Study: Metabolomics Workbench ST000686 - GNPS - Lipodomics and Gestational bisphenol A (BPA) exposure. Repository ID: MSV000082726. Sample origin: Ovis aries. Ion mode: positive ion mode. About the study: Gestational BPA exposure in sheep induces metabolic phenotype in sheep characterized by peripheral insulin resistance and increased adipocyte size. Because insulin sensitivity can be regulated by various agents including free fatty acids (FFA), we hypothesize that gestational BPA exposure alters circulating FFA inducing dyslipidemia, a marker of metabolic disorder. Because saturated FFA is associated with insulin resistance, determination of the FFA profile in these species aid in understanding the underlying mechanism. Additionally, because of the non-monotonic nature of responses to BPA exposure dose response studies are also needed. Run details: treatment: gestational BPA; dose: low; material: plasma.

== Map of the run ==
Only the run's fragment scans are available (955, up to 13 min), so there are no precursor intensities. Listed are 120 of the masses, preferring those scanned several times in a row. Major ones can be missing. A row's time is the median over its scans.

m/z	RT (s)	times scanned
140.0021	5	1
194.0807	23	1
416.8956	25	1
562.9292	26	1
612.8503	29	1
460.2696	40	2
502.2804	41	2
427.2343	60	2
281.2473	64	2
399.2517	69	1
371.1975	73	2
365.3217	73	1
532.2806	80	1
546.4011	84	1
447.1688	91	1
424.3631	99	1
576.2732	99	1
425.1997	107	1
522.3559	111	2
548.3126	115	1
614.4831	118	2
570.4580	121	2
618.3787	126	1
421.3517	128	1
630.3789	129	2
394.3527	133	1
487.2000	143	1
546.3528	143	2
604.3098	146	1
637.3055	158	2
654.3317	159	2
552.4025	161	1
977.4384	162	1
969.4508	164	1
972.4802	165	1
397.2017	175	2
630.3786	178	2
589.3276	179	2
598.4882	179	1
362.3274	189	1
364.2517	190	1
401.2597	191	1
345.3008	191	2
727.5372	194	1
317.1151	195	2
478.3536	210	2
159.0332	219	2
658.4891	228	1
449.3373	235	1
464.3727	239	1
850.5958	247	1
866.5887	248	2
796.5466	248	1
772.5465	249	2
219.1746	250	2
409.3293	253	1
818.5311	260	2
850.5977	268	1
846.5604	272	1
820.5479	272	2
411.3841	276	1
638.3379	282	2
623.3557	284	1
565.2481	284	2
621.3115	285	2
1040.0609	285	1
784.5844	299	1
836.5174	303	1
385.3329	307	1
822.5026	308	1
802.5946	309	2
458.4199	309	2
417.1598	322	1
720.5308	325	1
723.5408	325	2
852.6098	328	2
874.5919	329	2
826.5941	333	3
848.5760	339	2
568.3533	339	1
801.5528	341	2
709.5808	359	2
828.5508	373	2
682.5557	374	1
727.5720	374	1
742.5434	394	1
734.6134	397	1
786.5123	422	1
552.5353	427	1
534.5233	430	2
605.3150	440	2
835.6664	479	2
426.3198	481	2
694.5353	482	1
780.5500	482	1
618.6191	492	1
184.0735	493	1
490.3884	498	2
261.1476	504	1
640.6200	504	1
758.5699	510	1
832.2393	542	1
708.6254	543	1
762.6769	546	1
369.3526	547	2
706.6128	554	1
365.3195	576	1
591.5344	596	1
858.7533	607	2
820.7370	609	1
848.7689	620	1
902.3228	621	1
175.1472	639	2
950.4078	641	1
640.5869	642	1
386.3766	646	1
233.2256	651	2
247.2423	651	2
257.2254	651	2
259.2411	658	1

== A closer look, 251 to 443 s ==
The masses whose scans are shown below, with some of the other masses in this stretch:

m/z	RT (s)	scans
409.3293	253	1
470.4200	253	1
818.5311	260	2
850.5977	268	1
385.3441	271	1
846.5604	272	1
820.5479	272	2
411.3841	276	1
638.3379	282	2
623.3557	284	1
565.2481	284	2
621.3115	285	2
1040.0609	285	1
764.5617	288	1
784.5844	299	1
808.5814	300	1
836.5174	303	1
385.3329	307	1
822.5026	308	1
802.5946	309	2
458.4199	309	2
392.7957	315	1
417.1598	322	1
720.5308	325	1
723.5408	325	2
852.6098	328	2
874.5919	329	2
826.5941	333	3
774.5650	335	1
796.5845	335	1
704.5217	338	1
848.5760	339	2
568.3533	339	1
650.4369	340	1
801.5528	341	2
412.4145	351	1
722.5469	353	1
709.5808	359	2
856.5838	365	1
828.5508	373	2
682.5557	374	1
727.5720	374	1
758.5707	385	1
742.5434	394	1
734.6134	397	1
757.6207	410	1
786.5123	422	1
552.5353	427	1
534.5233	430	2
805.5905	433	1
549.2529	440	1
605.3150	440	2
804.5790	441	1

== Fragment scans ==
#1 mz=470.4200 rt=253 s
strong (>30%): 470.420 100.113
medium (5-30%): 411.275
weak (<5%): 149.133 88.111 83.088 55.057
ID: Composition C28H56NO4+; not identified further.
Structure candidates for C28H55NO4 [M+H]+, most likely first: CCCCCCCCCCCCCCCCCCOC(=O)C(CC(C)C)N(C)C(=O)OCC (6%); CCCCCCCCCCCCCCCCCOC(=O)C(CC(C)C)N(C)C(=O)OCCC (6%); CCCCCCCCCCCCCCCOC(=O)C(CC(C)C)N(C)C(=O)OCC(C)(C)C (5%); CCCCCCCCCCCCCCCCOC(=O)C(CC(C)C)N(C)C(=O)OCC(C)C (5%); CCCCCCCCCCCCCCCCOC(=O)C(CC(C)C)N(C)C(=O)OCCCC (4%); none of these (74%)
Peak formulas, by exact mass: 100.113 = C6H14N+; 470.420 = precursor

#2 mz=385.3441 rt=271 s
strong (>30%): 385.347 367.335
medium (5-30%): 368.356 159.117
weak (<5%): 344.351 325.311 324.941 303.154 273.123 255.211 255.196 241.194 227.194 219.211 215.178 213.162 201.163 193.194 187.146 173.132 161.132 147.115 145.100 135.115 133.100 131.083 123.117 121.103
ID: Ion formula probably C27H45O+.
Peak formulas, by exact mass: 123.117 = C9H15+; 159.117 = C12H15+; 161.132 = C12H17+; 173.132 = C13H17+; 193.194 = C14H25+; 201.163 = C15H21+; 215.178 = C16H23+; 219.211 = C16H27+; 241.194 = C18H25+; 255.211 = C19H27+; 367.335 = C27H43+ (H2O lost); 385.347 = precursor

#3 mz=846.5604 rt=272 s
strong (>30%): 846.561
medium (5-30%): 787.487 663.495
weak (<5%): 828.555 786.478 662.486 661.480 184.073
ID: [M+Na]+ of PC 38:5;O, C46H82NO9P.
Peak formulas, by exact mass: 787.487 = C43H73NaO9P+ (C3H9N lost); 828.555 = C46H80NNaO8P+ (H2O lost); 846.561 = precursor

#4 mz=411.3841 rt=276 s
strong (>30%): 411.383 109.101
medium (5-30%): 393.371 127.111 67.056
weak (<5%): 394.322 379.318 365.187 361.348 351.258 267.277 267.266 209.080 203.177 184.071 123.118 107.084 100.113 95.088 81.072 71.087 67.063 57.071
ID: Composition C26H51O3+; not identified further.
Peak formulas, by exact mass: 57.071 = C4H9+; 109.101 = C8H13+; 127.111 = C8H15O+; 393.371 = C26H49O2+ (H2O lost); 411.383 = precursor

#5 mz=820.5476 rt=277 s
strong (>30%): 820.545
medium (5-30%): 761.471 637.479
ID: Ion C44H80NNaO9P+, likely [M+Na]+ of C44H80NO9P; structure open. Likely class: Glycerophospholipids.
Peak formulas, by exact mass: 761.471 = C41H71NaO9P+ (C3H9N lost); 820.545 = precursor

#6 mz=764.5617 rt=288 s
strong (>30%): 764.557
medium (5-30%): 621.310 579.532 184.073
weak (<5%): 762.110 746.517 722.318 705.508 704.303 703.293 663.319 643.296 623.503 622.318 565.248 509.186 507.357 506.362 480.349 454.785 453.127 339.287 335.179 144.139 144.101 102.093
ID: ether phosphatidylcholine; PC O-36:6; C44H78NO7P; [M+H]+.
Peak formulas, by exact mass: 184.073 = C5H15NO4P+; 506.362 = C26H53NO6P+; 507.357 = C30H52O4P+; 579.532 = C37H71O4+; 764.557 = precursor

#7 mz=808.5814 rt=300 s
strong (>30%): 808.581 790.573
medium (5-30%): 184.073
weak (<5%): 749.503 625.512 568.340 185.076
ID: Fragments are those of a phosphatidylcholine. Mass fits PC 38:5, C46H82NO8P, as [M+H]+.
Peak formulas, by exact mass: 184.073 = C5H15NO4P+; 790.573 = C46H81NO7P+ (H2O lost); 808.581 = precursor

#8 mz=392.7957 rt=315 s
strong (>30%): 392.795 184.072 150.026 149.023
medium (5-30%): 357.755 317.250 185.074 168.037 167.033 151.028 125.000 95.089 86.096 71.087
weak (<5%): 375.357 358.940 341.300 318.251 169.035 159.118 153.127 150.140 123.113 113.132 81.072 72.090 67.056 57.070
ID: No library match. No formula scored well. Small ions: 86.096 C5H12N+, 71.087 C5H11+.

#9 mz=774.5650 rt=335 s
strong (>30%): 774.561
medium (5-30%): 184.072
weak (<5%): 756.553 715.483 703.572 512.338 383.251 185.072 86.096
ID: Probably PC 34:2;O, C42H80NO9P, as [M+H]+.
Peak formulas, by exact mass: 86.096 = C5H12N+; 184.072 = C5H15NO4P+; 756.553 = C42H79NO8P+ (H2O lost); 774.561 = precursor

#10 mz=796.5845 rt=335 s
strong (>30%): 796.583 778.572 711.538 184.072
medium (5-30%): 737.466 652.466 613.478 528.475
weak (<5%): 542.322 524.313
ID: Ion C45H83NO8P+, likely [M+H]+ of C45H82NO8P; structure open.
Peak formulas, by exact mass: 184.072 = C5H15NO4P+; 613.478 = C32H70O8P+; 652.466 = C37H67NO6P+; 711.538 = C41H76O7P+ (C4H7NO lost); 778.572 = C45H81NO7P+ (H2O lost); 796.583 = precursor

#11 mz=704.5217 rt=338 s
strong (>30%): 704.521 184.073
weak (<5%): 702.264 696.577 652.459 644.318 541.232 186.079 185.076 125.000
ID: Lipid: PC 30:1 (C38H74NO8P, [M+H]+).
Peak formulas, by exact mass: 184.073 = C5H15NO4P+; 704.521 = precursor

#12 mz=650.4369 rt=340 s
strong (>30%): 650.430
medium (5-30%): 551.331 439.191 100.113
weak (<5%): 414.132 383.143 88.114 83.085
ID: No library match. No formula scored well. Small ions: 100.113 C6H14N+, 83.085 C6H11+.

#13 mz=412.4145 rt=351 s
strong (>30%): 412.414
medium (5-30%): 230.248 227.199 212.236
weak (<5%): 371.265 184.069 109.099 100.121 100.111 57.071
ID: Ion C26H54NO2+, likely [M+H]+ of C26H53NO2; structure open. A better scan would help confirm this.
Structure candidates for C26H53NO2 [M+H]+, most likely first: N-dodecyl-N-(2-hydroxyethyl)dodecanamide, CCCCCCCCCCCCN(CCO)C(=O)CCCCCCCCCCC (16%); CCCCCCCCCCCCNCCOC(=O)CCCCCCCCCCC (in silico) (5%); none of these (79%)
Peak formulas, by exact mass: 100.111 = C6H14N+; 227.199 = C14H27O2+; 230.248 = C14H32NO+; 412.414 = precursor

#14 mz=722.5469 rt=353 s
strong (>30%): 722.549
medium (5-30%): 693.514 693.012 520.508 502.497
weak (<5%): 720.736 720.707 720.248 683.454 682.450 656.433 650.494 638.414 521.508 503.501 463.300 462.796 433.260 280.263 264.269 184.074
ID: Composition C40H78NNaO6P+; not identified further. This ion alone may not settle the call.
Peak formulas, by exact mass: 264.269 = C18H34N+; 722.549 = precursor

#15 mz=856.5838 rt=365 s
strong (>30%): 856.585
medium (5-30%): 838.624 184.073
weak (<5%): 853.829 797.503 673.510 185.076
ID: [M+H]+ of PC 42:9, C50H82NO8P (rule-based lipid annotation). Sum composition; the individual chains are not resolved.
Peak formulas, by exact mass: 184.073 = C5H15NO4P+; 856.585 = precursor

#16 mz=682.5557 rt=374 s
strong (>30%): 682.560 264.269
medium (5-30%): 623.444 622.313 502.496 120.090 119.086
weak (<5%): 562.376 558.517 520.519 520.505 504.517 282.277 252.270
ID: Composition C40H76NO7+; not identified further. Likely class: Sphingolipids.
Peak formulas, by exact mass: 119.086 = C9H11+; 252.270 = C17H34N+; 264.269 = C18H34N+; 502.496 = C34H64NO+; 504.517 = C34H66NO+; 682.560 = precursor

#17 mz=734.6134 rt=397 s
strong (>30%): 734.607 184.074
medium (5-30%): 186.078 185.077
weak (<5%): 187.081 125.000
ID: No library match. Ranked ion formulas (unconfirmed): C40H85N3O6P+ 0.28.

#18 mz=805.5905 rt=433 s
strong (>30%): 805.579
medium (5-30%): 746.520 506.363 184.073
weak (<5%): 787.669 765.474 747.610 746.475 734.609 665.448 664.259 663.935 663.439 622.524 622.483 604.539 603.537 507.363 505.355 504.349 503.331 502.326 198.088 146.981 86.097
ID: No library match. No formula scored well. Neutral losses: C3H9N to 746.520. Small ions: 86.097 C5H12N+.

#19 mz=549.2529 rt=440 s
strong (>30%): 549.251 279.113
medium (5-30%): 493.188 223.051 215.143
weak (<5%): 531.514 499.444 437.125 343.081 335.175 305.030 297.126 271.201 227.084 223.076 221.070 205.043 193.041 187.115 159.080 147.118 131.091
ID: Ion C29H43O6P2+, likely [M+H]+ of C29H42O6P2; structure open. Likely class: Benzene and substituted derivatives.
Structure candidates for C29H42O6P2 [M+H]+, most likely first: CC(C)(C)c1ccc(OP2OCC3(CO2)COP(Oc2ccc(C(C)(C)C)cc2C(C)(C)C)OC3)cc1 (43%); CC(C)(C)c1ccc(OP2OCC3(COP(Oc4ccccc4C(C)(C)C)OC3)CO2)c(C(C)(C)C)c1 (32%); none of these (25%)
Peak formulas, by exact mass: 159.080 = C11H11O+; 215.143 = C15H19O+; 221.070 = C5H19O5P2+; 493.188 = C25H35O6P2+ (C4H8 lost); 549.251 = precursor

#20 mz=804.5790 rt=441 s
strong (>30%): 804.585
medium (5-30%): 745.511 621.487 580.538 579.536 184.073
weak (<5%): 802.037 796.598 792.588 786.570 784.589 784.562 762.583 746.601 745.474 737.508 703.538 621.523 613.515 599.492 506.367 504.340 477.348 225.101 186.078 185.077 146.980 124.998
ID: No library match. No formula scored well. Neutral losses: H2O to 786.570, C3H9N to 745.511.

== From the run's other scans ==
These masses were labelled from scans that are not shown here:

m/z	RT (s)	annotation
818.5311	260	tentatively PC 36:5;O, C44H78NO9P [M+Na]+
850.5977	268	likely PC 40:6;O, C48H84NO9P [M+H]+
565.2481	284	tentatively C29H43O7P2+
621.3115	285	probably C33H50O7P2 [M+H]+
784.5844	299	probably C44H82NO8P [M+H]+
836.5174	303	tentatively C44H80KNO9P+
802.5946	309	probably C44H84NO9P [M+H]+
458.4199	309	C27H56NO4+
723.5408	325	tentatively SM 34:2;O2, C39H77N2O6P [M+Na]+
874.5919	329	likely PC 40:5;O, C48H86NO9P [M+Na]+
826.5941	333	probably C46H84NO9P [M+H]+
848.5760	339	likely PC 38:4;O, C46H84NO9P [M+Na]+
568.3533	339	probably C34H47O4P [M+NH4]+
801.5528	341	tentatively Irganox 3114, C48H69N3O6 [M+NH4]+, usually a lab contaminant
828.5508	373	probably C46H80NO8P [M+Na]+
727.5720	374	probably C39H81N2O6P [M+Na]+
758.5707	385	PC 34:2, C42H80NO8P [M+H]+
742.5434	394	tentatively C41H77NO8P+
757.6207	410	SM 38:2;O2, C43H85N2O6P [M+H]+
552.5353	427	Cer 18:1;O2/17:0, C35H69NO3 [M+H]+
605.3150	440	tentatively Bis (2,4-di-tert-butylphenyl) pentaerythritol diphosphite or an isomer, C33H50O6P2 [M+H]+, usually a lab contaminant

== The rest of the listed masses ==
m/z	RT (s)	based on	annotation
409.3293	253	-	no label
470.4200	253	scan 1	C28H56NO4+
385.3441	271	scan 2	tentatively C27H45O+
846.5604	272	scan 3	PC 38:5;O, C46H82NO9P [M+Na]+
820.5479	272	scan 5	probably C44H80NO9P [M+Na]+
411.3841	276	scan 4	C26H51O3+
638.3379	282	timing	probably [M+NH4]+ of the molecule that gives 621.3115 (C33H50O7P2)
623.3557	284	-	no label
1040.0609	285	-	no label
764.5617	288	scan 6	PC O-36:6, C44H78NO7P [M+H]+
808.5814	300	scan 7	PC 38:5, C46H82NO8P [M+H]+
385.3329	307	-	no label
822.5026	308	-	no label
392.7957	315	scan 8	no label
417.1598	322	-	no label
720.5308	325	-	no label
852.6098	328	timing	probably [M+H]+ of the molecule that gives 874.5919 (likely PC 40:5;O)
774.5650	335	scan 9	likely PC 34:2;O, C42H80NO9P [M+H]+
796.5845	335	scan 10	probably C45H82NO8P [M+H]+
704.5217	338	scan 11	PC 30:1, C38H74NO8P [M+H]+
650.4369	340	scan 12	no label
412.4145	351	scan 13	probably C26H53NO2 [M+H]+
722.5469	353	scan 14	probably C40H78NNaO6P+
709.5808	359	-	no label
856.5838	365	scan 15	PC 42:9, C50H82NO8P [M+H]+
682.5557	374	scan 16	C40H76NO7+
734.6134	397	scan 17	no label
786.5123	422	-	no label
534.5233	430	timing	probably [M+H-H2O]+ of the molecule that gives 552.5353 (Cer 18:1;O2/17:0)
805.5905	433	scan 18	no label
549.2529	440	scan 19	probably C29H42O6P2 [M+H]+
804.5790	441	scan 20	no label

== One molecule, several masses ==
- At 285 s, 2 masses probably come from one molecule, C33H50O7P2: 621.3115 [M+H]+ and 638.3379 [M+NH4]+.
- At 329 s, 2 masses probably come from one molecule, likely PC 40:5;O (C48H86NO9P): 874.5919 [M+Na]+ and 852.6098 [M+H]+.
- At 427 s, 2 masses probably come from one molecule, Cer 18:1;O2/17:0 (C35H69NO3): 552.5353 [M+H]+ and 534.5233 [M+H-H2O]+.